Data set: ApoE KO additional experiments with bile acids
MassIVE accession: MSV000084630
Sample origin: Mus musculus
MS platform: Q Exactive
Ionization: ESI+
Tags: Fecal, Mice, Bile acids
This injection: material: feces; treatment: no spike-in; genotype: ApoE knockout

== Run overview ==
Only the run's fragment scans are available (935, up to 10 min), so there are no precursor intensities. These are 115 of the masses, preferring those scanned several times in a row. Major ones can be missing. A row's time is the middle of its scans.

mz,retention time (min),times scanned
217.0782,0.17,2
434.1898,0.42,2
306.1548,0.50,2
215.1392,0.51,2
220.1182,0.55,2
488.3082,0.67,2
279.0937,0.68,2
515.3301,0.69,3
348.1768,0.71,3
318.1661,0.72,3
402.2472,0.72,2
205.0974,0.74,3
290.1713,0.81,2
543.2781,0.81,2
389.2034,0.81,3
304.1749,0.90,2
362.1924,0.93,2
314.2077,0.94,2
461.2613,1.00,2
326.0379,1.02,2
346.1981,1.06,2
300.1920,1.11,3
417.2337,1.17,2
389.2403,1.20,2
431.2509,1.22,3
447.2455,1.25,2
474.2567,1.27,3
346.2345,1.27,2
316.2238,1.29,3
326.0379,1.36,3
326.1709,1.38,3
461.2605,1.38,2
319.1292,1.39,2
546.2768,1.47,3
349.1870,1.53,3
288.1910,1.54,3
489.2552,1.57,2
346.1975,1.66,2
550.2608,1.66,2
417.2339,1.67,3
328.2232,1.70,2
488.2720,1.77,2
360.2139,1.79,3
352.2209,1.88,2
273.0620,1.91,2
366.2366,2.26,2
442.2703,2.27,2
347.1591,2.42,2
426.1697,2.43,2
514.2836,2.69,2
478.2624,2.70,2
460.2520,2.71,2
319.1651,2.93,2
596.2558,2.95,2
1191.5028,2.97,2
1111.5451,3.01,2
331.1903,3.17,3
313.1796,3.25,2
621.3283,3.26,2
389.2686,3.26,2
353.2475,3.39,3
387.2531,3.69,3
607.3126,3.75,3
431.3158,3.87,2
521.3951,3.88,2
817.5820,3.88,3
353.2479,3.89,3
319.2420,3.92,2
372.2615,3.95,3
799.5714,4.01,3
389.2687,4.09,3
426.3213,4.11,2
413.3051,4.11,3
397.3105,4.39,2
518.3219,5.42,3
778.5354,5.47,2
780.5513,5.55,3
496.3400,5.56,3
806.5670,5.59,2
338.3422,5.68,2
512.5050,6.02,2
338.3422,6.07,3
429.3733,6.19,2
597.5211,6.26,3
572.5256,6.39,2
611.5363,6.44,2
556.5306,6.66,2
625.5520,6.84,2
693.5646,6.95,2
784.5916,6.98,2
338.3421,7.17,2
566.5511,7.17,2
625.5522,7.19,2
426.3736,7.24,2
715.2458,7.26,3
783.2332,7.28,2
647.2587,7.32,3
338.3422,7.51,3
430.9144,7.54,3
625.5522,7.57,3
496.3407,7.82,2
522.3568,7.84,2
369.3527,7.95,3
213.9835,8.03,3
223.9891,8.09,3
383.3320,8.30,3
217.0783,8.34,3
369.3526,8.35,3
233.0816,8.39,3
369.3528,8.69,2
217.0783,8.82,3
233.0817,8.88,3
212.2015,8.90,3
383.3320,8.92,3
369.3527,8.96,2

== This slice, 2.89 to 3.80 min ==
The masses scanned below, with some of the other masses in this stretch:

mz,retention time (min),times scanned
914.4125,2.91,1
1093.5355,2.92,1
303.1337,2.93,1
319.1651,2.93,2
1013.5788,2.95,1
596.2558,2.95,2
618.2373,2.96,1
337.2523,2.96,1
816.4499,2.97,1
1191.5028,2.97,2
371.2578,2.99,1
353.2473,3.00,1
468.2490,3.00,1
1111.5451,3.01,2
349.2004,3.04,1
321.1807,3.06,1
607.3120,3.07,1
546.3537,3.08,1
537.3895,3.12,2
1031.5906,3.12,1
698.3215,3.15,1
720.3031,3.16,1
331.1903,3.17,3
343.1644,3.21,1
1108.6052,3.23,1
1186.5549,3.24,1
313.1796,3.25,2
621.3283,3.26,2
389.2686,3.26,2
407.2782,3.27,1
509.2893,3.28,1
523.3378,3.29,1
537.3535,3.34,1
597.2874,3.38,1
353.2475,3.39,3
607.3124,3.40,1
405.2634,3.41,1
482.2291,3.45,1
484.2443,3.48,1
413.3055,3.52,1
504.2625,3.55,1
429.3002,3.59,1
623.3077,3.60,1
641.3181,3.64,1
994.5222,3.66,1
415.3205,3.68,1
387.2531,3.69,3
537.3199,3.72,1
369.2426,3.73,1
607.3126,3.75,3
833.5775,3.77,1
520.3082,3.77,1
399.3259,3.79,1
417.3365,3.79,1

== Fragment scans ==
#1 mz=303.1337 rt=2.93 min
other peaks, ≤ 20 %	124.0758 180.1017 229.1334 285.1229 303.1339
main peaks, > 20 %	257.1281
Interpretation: Likely formula C16H18N2O4 ([M+H]+, ion C16H19N2O4+).
Possible structures for C16H18N2O4 [M+H]+ (probability):
- C=CC1=C(C)C(=CC2=C(C)C(CCC(=O)O)C(=O)N2)NC1=O 17%
- not listed 83%
Peak formulas, by exact mass:
- 303.1339 = precursor
- 285.1229 = C16H17N2O3+
- 257.1281 = C15H17N2O2+
- 229.1334 = C14H17N2O+
- 180.1017 = C10H14NO2+
- 124.0758 = C7H10NO+

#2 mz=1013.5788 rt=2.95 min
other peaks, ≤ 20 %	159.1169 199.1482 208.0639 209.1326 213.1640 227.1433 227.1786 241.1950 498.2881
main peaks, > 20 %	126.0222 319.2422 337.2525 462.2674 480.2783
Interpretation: Ion formula C52H89N2O13S2+; adduct and structure open. This ion alone may not settle the call.
Peak formulas, by exact mass:
- 462.2674 = C26H40NO4S+
- 241.1950 = C18H25+
- 227.1433 = C16H19O+
- 213.1640 = C16H21+
- 208.0639 = C7H14NO4S+
- 199.1482 = C15H19+
- 159.1169 = C12H15+
- 126.0222 = C2H8NO3S+

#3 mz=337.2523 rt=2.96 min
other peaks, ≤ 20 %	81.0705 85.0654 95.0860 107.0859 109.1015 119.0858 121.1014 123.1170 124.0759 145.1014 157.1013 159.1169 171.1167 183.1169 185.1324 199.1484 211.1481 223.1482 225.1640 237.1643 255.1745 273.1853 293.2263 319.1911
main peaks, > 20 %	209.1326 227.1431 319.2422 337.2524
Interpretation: Best ion formula, uncertain: C24H33O+. Possibly formed in the source.
Peak formulas, by exact mass:
- 337.2524 = precursor
- 319.2422 = C24H31+
- 293.2263 = C22H29+
- 255.1745 = C18H23O+
- 237.1643 = C18H21+
- 227.1431 = C16H19O+
- 225.1640 = C17H21+
- 223.1482 = C17H19+
- 211.1481 = C16H19+
- 209.1326 = C16H17+
- 199.1484 = C15H19+
- 185.1324 = C14H17+
- 183.1169 = C14H15+
- 171.1167 = C13H15+
- 159.1169 = C12H15+
- 157.1013 = C12H13+
- 145.1014 = C11H13+
- 123.1170 = C9H15+
- 121.1014 = C9H13+
- 119.0858 = C9H11+
- 109.1015 = C8H13+
- 107.0859 = C8H11+
- 95.0860 = C7H11+
- 85.0654 = C5H9O+
- 81.0705 = C6H9+

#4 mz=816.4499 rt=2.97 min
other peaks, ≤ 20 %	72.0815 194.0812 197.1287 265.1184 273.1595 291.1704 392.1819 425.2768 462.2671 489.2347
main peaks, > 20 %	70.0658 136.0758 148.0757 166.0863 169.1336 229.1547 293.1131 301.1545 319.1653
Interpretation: Likely formula C40H61N7O11 ([M+H]+, ion C40H62N7O11+). Likely class: Carboxylic acids and derivatives.
Peak formulas, by exact mass:
- 392.1819 = C19H26N3O6+
- 319.1653 = C17H23N2O4+
- 301.1545 = C17H21N2O3+
- 293.1131 = C14H17N2O5+
- 291.1704 = C16H23N2O3+
- 273.1595 = C16H21N2O2+
- 265.1184 = C13H17N2O4+
- 229.1547 = C11H21N2O3+
- 197.1287 = C10H17N2O2+
- 194.0812 = C10H12NO3+
- 169.1336 = C9H17N2O+
- 166.0863 = C9H12NO2+
- 148.0757 = C9H10NO+
- 136.0758 = C8H10NO+
- 72.0815 = C4H10N+
- 70.0658 = C4H8N+

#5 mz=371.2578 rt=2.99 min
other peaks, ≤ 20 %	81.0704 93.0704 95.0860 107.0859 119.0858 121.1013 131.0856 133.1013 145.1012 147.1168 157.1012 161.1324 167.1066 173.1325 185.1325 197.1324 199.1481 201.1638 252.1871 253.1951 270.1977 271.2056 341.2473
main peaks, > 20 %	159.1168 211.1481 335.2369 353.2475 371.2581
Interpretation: Ion formula C24H35O3+; adduct and structure open. Likely class: Steroids and steroid derivatives.
Peak formulas, by exact mass:
- 371.2581 = precursor
- 353.2475 = C24H33O2+
- 341.2473 = C23H33O2+
- 335.2369 = C24H31O+
- 271.2056 = C19H27O+
- 270.1977 = C19H26O+•
- 253.1951 = C19H25+
- 252.1871 = C19H24+•
- 211.1481 = C16H19+
- 201.1638 = C15H21+
- 199.1481 = C15H19+
- 197.1324 = C15H17+
- 185.1325 = C14H17+
- 173.1325 = C13H17+
- 167.1066 = C10H15O2+
- 161.1324 = C12H17+
- 159.1168 = C12H15+
- 157.1012 = C12H13+
- 147.1168 = C11H15+
- 145.1012 = C11H13+
- 133.1013 = C10H13+
- 131.0856 = C10H11+
- 121.1013 = C9H13+
- 119.0858 = C9H11+
- 107.0859 = C8H11+
- 95.0860 = C7H11+
- 93.0704 = C7H9+
- 81.0704 = C6H9+

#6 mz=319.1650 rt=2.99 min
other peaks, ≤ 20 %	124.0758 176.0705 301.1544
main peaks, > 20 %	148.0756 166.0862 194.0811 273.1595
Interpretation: Ion formula C17H23N2O4+; adduct and structure open.
Peak formulas, by exact mass:
- 301.1544 = C17H21N2O3+
- 273.1595 = C16H21N2O2+
- 194.0811 = C10H12NO3+
- 176.0705 = C10H10NO2+
- 166.0862 = C9H12NO2+
- 148.0756 = C9H10NO+
- 124.0758 = C7H10NO+

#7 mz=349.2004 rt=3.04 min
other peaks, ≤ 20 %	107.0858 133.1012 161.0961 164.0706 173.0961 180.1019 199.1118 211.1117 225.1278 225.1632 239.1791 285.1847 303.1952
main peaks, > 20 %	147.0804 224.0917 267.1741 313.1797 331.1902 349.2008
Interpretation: Likely formula C20H28O5 ([M+H]+, ion C20H29O5+).
Peak formulas, by exact mass:
- 349.2008 = precursor
- 331.1902 = C20H27O4+
- 313.1797 = C20H25O3+
- 303.1952 = C19H27O3+
- 285.1847 = C19H25O2+
- 267.1741 = C19H23O+
- 239.1791 = C18H23+
- 225.1632 = C17H21+
- 199.1118 = C14H15O+
- 173.0961 = C12H13O+
- 161.0961 = C11H13O+
- 147.0804 = C10H11O+
- 133.1012 = C10H13+
- 107.0858 = C8H11+

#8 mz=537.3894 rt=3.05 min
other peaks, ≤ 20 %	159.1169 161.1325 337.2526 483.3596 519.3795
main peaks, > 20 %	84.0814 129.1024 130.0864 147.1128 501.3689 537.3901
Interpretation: Likely formula C30H52N2O6 ([M+H]+, ion C30H53N2O6+). Likely class: Steroids and steroid derivatives.
Possible structures for C30H52N2O6 [M+H]+ (probability):
- Lys-bMCA, CC(CCC(=O)NC(CCCCN)C(=O)O)C1CCC2C3C(O)C(O)C4CC(O)CCC4(C)C3CCC12C (in silico) 7%
- Lys-CA, CC(CCC(=O)NC(CCCCN)C(=O)O)C1CCC2C3C(O)CC4CC(O)CCC4(C)C3CC(O)C12C 5%
- not listed 88%
Peak formulas, by exact mass:
- 537.3901 = precursor
- 519.3795 = C30H51N2O5+
- 501.3689 = C30H49N2O4+
- 483.3596 = C30H47N2O3+
- 161.1325 = C12H17+
- 159.1169 = C12H15+
- 147.1128 = C6H15N2O2+
- 130.0864 = C6H12NO2+
- 129.1024 = C6H13N2O+
- 84.0814 = C5H10N+

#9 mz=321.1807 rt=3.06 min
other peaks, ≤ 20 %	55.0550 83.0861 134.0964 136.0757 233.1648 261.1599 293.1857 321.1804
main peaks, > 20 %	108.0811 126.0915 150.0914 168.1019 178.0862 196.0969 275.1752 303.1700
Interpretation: Likely formula C17H24N2O4 ([M+H]+, ion C17H25N2O4+).
Peak formulas, by exact mass:
- 321.1804 = precursor
- 303.1700 = C17H23N2O3+
- 293.1857 = C16H25N2O3+
- 275.1752 = C16H23N2O2+
- 261.1599 = C15H21N2O2+
- 233.1648 = C14H21N2O+
- 196.0969 = C10H14NO3+
- 178.0862 = C10H12NO2+
- 168.1019 = C9H14NO2+
- 150.0914 = C9H12NO+
- 136.0757 = C8H10NO+
- 134.0964 = C9H12N+
- 126.0915 = C7H12NO+
- 108.0811 = C7H10N+
- 83.0861 = C6H11+
- 55.0550 = C4H7+

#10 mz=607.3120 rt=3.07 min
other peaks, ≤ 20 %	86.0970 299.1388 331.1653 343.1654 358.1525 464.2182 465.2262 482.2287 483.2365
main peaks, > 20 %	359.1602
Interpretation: Likely formula C33H42N4O7 ([M+H]+, ion C33H43N4O7+). Likely class: Tetrapyrroles and derivatives.
Peak formulas, by exact mass:
- 482.2287 = C26H32N3O6+
- 464.2182 = C26H30N3O5+
- 359.1602 = C19H23N2O5+
- 358.1525 = C19H22N2O5+•
- 343.1654 = C19H23N2O4+
- 331.1653 = C18H23N2O4+
- 299.1388 = C17H19N2O3+
- 86.0970 = C5H12N+

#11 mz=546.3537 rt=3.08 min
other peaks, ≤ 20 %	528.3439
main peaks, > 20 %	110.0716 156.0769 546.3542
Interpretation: Likely formula C30H47N3O6 ([M+H]+, ion C30H48N3O6+). Likely class: Steroids and steroid derivatives.
Possible structures for C30H47N3O6 [M+H]+ (probability):
- His-CA, CC(CCC(=O)NC(Cc1cnc[nH]1)C(=O)O)C1CCC2C3C(O)CC4CC(O)CCC4(C)C3CC(O)C12C 14%
- His-bMCA, CC(CCC(=O)NC(Cc1cnc[nH]1)C(=O)O)C1CCC2C3C(O)C(O)C4CC(O)CCC4(C)C3CCC12C (in silico) 8%
- not listed 78%
Peak formulas, by exact mass:
- 546.3542 = precursor
- 528.3439 = C30H46N3O5+
- 156.0769 = C6H10N3O2+
- 110.0716 = C5H8N3+

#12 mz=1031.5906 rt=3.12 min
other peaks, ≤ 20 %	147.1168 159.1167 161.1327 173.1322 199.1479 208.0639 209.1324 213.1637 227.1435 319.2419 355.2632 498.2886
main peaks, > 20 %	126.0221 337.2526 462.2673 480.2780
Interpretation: Ion formula C52H91N2O14S2+; adduct and structure open. Likely class: Steroids and steroid derivatives.
Peak formulas, by exact mass:
- 462.2673 = C26H40NO4S+
- 355.2632 = C24H35O2+
- 227.1435 = C16H19O+
- 213.1637 = C16H21+
- 208.0639 = C7H14NO4S+
- 199.1479 = C15H19+
- 173.1322 = C13H17+
- 161.1327 = C12H17+
- 159.1167 = C12H15+
- 147.1168 = C11H15+
- 126.0221 = C2H8NO3S+

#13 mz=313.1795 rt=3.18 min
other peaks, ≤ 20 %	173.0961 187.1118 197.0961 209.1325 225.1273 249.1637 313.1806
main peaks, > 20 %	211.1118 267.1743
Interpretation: Ion formula C20H25O3+; adduct and structure open.
Peak formulas, by exact mass:
- 313.1806 = precursor
- 267.1743 = C19H23O+
- 249.1637 = C19H21+
- 225.1273 = C16H17O+
- 211.1118 = C15H15O+
- 209.1325 = C16H17+
- 197.0961 = C14H13O+
- 187.1118 = C13H15O+
- 173.0961 = C12H13O+

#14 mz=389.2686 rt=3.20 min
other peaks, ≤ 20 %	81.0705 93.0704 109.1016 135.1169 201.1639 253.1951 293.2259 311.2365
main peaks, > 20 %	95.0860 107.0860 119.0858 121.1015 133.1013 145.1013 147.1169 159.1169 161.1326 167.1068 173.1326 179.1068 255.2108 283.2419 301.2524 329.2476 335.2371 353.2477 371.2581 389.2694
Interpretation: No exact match. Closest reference: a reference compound, CC(C(O)CC(=O)O)C1CCC2C3C(O)CC4CC(O)CCC4(C)C3CCC12C ([M+H-H2O]+ 391.2843), shifted by -2.0157 (-H2). 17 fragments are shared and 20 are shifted. Ion formula C24H37O4+. The link is tentative.
Peak formulas, by exact mass:
- 389.2694 = precursor
- 371.2581 = C24H35O3+
- 353.2477 = C24H33O2+
- 335.2371 = C24H31O+
- 311.2365 = C22H31O+
- 293.2259 = C22H29+
- 283.2419 = C21H31+
- 255.2108 = C19H27+
- 253.1951 = C19H25+
- 201.1639 = C15H21+
- 179.1068 = C11H15O2+
- 173.1326 = C13H17+
- 167.1068 = C10H15O2+
- 161.1326 = C12H17+
- 159.1169 = C12H15+
- 147.1169 = C11H15+
- 145.1013 = C11H13+
- 135.1169 = C10H15+
- 133.1013 = C10H13+
- 121.1015 = C9H13+
- 119.0858 = C9H11+
- 109.1016 = C8H13+
- 107.0860 = C8H11+
- 95.0860 = C7H11+
- 93.0704 = C7H9+

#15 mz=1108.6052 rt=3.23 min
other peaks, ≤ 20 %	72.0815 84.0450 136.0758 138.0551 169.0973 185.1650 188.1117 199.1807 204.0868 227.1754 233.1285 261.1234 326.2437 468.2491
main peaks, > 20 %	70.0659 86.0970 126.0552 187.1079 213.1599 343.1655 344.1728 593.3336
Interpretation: Fragments with one fitting formula: 169.0973 C8H13N2O2+, 138.0551 C7H8NO2+, 136.0758 C8H10NO+, 126.0552 C6H8NO2+, 86.0970 C5H12N+, 84.0450 C4H6NO+, 70.0659 C4H8N+. Formula: undetermined. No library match.

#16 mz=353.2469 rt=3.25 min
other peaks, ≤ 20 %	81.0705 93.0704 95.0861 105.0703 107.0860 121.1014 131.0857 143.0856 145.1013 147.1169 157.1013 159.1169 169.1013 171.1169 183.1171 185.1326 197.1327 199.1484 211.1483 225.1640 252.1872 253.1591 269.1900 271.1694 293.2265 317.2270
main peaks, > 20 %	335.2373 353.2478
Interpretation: Ion formula C24H33O2+; adduct and structure open. Likely class: Steroids and steroid derivatives.
Peak formulas, by exact mass:
- 353.2478 = precursor
- 335.2373 = C24H31O+
- 317.2270 = C24H29+
- 293.2265 = C22H29+
- 271.1694 = C18H23O2+
- 269.1900 = C19H25O+
- 253.1591 = C18H21O+
- 252.1872 = C19H24+•
- 225.1640 = C17H21+
- 211.1483 = C16H19+
- 199.1484 = C15H19+
- 197.1327 = C15H17+
- 185.1326 = C14H17+
- 183.1171 = C14H15+
- 171.1169 = C13H15+
- 169.1013 = C13H13+
- 159.1169 = C12H15+
- 157.1013 = C12H13+
- 147.1169 = C11H15+
- 145.1013 = C11H13+
- 143.0856 = C11H11+
- 131.0857 = C10H11+
- 121.1014 = C9H13+
- 107.0860 = C8H11+
- 105.0703 = C8H9+
- 95.0861 = C7H11+
- 93.0704 = C7H9+
- 81.0705 = C6H9+

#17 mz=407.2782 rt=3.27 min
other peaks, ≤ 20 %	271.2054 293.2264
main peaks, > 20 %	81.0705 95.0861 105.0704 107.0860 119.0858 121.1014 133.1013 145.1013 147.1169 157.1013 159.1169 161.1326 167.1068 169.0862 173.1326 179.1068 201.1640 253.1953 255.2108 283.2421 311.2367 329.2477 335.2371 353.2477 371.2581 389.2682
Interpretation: Best ion formula, uncertain: C24H39O5+.
Peak formulas, by exact mass:
- 389.2682 = C24H37O4+
- 371.2581 = C24H35O3+
- 353.2477 = C24H33O2+
- 335.2371 = C24H31O+
- 329.2477 = C22H33O2+
- 311.2367 = C22H31O+
- 293.2264 = C22H29+
- 283.2421 = C21H31+
- 271.2054 = C19H27O+
- 255.2108 = C19H27+
- 201.1640 = C15H21+
- 179.1068 = C11H15O2+
- 173.1326 = C13H17+
- 169.0862 = C9H13O3+
- 167.1068 = C10H15O2+
- 161.1326 = C12H17+
- 159.1169 = C12H15+
- 157.1013 = C12H13+
- 147.1169 = C11H15+
- 145.1013 = C11H13+
- 133.1013 = C10H13+
- 121.1014 = C9H13+
- 119.0858 = C9H11+
- 107.0860 = C8H11+
- 105.0704 = C8H9+
- 95.0861 = C7H11+
- 81.0705 = C6H9+

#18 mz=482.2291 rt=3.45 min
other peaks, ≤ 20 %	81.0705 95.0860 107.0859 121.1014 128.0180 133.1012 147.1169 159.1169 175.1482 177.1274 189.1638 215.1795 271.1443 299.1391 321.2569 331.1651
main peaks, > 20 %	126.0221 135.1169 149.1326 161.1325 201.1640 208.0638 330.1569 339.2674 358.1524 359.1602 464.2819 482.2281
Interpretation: Fragments with one fitting formula: 161.1325 C12H17+, 159.1169 C12H15+, 149.1326 C11H17+, 147.1169 C11H15+, 135.1169 C10H15+, 133.1012 C10H13+, 121.1014 C9H13+, 107.0859 C8H11+, 95.0860 C7H11+, 81.0705 C6H9+. Formula: undetermined. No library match.

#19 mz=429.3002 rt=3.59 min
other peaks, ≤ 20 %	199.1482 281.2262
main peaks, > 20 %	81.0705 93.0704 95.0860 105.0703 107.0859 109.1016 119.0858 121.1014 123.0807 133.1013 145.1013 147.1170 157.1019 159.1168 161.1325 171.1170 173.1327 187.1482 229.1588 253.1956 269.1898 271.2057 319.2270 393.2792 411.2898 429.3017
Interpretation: Level 3: related to the [M+H-2H2O]+ ion of 3-Dehydrocholic acid, CC(CCC(=O)O)C1CCC2C3C(O)CC4CC(=O)CCC4(C)C3CC(O)C12C, with +C3H6O (+58.0419 Da). 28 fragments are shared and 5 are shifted. That gives C27H41O4+. The link is tentative.
Peak formulas, by exact mass:
- 429.3017 = precursor
- 411.2898 = C27H39O3+
- 393.2792 = C27H37O2+
- 319.2270 = C20H31O3+
- 271.2057 = C19H27O+
- 269.1898 = C19H25O+
- 229.1588 = C16H21O+
- 199.1482 = C15H19+
- 187.1482 = C14H19+
- 173.1327 = C13H17+
- 171.1170 = C13H15+
- 161.1325 = C12H17+
- 159.1168 = C12H15+
- 157.1019 = C12H13+
- 147.1170 = C11H15+
- 145.1013 = C11H13+
- 133.1013 = C10H13+
- 123.0807 = C8H11O+
- 121.1014 = C9H13+
- 119.0858 = C9H11+
- 109.1016 = C8H13+
- 107.0859 = C8H11+
- 105.0703 = C8H9+
- 95.0860 = C7H11+

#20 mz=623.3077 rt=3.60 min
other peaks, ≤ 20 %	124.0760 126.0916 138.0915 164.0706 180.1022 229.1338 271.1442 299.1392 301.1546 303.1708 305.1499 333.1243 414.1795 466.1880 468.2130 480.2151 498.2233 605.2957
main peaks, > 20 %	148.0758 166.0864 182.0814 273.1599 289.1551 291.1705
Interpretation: Likely formula C33H42N4O8 ([M+H]+, ion C33H43N4O8+). Likely class: Tetrapyrroles and derivatives.
Peak formulas, by exact mass:
- 605.2957 = C33H41N4O7+
- 498.2233 = C26H32N3O7+
- 468.2130 = C25H30N3O6+
- 466.1880 = C26H28NO7+
- 333.1243 = C20H17N2O3+
- 305.1499 = C16H21N2O4+
- 303.1708 = C17H23N2O3+
- 301.1546 = C17H21N2O3+
- 299.1392 = C17H19N2O3+
- 291.1705 = C16H23N2O3+
- 289.1551 = C16H21N2O3+
- 273.1599 = C16H21N2O2+
- 271.1442 = C16H19N2O2+
- 229.1338 = C14H17N2O+
- 182.0814 = C9H12NO3+
- 180.1022 = C10H14NO2+
- 166.0864 = C9H12NO2+
- 164.0706 = C9H10NO2+
- 148.0758 = C9H10NO+
- 138.0915 = C8H12NO+
- 126.0916 = C7H12NO+
- 124.0760 = C7H10NO+

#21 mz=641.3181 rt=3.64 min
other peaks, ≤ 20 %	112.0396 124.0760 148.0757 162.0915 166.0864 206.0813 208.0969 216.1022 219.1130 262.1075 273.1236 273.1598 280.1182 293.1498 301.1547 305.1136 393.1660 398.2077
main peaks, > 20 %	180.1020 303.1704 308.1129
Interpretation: Best ion formula, uncertain: C33H45N4O9+. This ion alone may not settle the call.
Peak formulas, by exact mass:
- 398.2077 = C22H28N3O4+
- 393.1660 = C19H25N2O7+
- 308.1129 = C15H18NO6+
- 305.1136 = C15H17N2O5+
- 303.1704 = C17H23N2O3+
- 301.1547 = C17H21N2O3+
- 293.1498 = C15H21N2O4+
- 280.1182 = C14H18NO5+
- 273.1598 = C16H21N2O2+
- 273.1236 = C15H17N2O3+
- 262.1075 = C14H16NO4+
- 219.1130 = C12H15N2O2+
- 216.1022 = C13H14NO2+
- 208.0969 = C11H14NO3+
- 206.0813 = C11H12NO3+
- 180.1020 = C10H14NO2+
- 166.0864 = C9H12NO2+
- 162.0915 = C10H12NO+
- 148.0757 = C9H10NO+
- 124.0760 = C7H10NO+
- 112.0396 = C5H6NO2+

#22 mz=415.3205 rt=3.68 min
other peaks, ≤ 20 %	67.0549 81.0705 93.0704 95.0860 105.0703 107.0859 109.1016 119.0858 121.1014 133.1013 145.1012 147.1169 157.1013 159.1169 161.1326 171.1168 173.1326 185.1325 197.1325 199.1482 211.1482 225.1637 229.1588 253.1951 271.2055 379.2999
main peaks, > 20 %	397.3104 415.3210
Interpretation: Ion formula C27H43O3+; adduct and structure open. Likely class: Steroids and steroid derivatives.
Peak formulas, by exact mass:
- 415.3210 = precursor
- 397.3104 = C27H41O2+
- 379.2999 = C27H39O+
- 271.2055 = C19H27O+
- 253.1951 = C19H25+
- 229.1588 = C16H21O+
- 225.1637 = C17H21+
- 211.1482 = C16H19+
- 199.1482 = C15H19+
- 197.1325 = C15H17+
- 185.1325 = C14H17+
- 173.1326 = C13H17+
- 171.1168 = C13H15+
- 161.1326 = C12H17+
- 159.1169 = C12H15+
- 157.1013 = C12H13+
- 147.1169 = C11H15+
- 145.1012 = C11H13+
- 133.1013 = C10H13+
- 121.1014 = C9H13+
- 119.0858 = C9H11+
- 109.1016 = C8H13+
- 107.0859 = C8H11+
- 105.0703 = C8H9+
- 95.0860 = C7H11+
- 93.0704 = C7H9+
- 81.0705 = C6H9+
- 67.0549 = C5H7+

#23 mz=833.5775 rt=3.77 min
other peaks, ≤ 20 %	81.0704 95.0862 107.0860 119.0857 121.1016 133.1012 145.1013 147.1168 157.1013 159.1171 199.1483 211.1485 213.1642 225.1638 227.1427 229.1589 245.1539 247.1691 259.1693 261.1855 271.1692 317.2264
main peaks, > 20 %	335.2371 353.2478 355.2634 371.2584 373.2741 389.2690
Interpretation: Fragments with one fitting formula: 159.1171 C12H15+, 157.1013 C12H13+, 147.1168 C11H15+, 145.1013 C11H13+, 133.1012 C10H13+, 119.0857 C9H11+, 107.0860 C8H11+, 95.0862 C7H11+, 81.0704 C6H9+. Formula: undetermined. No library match.

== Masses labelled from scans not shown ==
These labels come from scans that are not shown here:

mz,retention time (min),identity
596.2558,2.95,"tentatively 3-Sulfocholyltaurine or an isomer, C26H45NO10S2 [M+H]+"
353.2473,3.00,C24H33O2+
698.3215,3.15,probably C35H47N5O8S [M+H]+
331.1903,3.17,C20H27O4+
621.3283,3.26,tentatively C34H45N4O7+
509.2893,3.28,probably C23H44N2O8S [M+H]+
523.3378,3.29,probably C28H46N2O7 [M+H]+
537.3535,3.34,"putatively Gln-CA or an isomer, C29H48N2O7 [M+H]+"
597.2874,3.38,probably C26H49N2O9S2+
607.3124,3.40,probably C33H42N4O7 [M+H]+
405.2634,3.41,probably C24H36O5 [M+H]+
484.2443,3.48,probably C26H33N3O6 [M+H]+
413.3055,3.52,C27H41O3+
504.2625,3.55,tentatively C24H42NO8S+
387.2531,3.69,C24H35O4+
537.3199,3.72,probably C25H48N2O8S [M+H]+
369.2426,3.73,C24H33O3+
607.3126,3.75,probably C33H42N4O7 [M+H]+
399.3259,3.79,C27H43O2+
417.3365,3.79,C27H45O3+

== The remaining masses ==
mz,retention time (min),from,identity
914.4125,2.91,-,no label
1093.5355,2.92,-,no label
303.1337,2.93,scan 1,probably C16H18N2O4 [M+H]+
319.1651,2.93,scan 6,C17H23N2O4+
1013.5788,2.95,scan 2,probably C52H89N2O13S2+
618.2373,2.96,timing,probably [M+Na]+ of the molecule that gives 596.2558 (tentatively 3-Sulfocholyltaurine or an isomer)
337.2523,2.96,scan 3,tentatively C24H33O+
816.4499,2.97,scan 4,probably C40H61N7O11 [M+H]+
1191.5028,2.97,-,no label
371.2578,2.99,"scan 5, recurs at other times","C24H35O3+ (perhaps background, or a peak's tail)"
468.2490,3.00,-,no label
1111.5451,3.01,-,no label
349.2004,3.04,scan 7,probably C20H28O5 [M+H]+
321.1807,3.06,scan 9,probably C17H24N2O4 [M+H]+
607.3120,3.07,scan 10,probably C33H42N4O7 [M+H]+
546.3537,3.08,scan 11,probably C30H47N3O6 [M+H]+
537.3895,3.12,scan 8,probably C30H52N2O6 [M+H]+
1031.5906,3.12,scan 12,C52H91N2O14S2+
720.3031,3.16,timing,probably [M+Na]+ of the molecule that gives 698.3215 (C35H47N5O8S)
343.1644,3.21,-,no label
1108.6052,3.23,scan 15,no label
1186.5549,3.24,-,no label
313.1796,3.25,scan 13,C20H25O3+
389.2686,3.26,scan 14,C24H37O4+
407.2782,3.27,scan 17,tentatively C24H39O5+
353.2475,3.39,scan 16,C24H33O2+
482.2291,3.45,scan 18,no label
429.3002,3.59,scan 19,C27H41O4+
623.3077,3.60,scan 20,probably C33H42N4O8 [M+H]+
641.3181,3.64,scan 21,tentatively C33H45N4O9+
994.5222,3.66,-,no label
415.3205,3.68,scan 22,C27H43O3+
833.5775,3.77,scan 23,no label
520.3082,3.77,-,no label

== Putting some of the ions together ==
- At 2.95 min, 2 masses probably come from one molecule, tentatively 3-Sulfocholyltaurine or an isomer (C26H45NO10S2): 596.2558 [M+H]+ and 618.2373 [M+Na]+.
- At 3.15 min, 2 masses probably come from one molecule, C35H47N5O8S: 698.3215 [M+H]+ and 720.3031 [M+Na]+.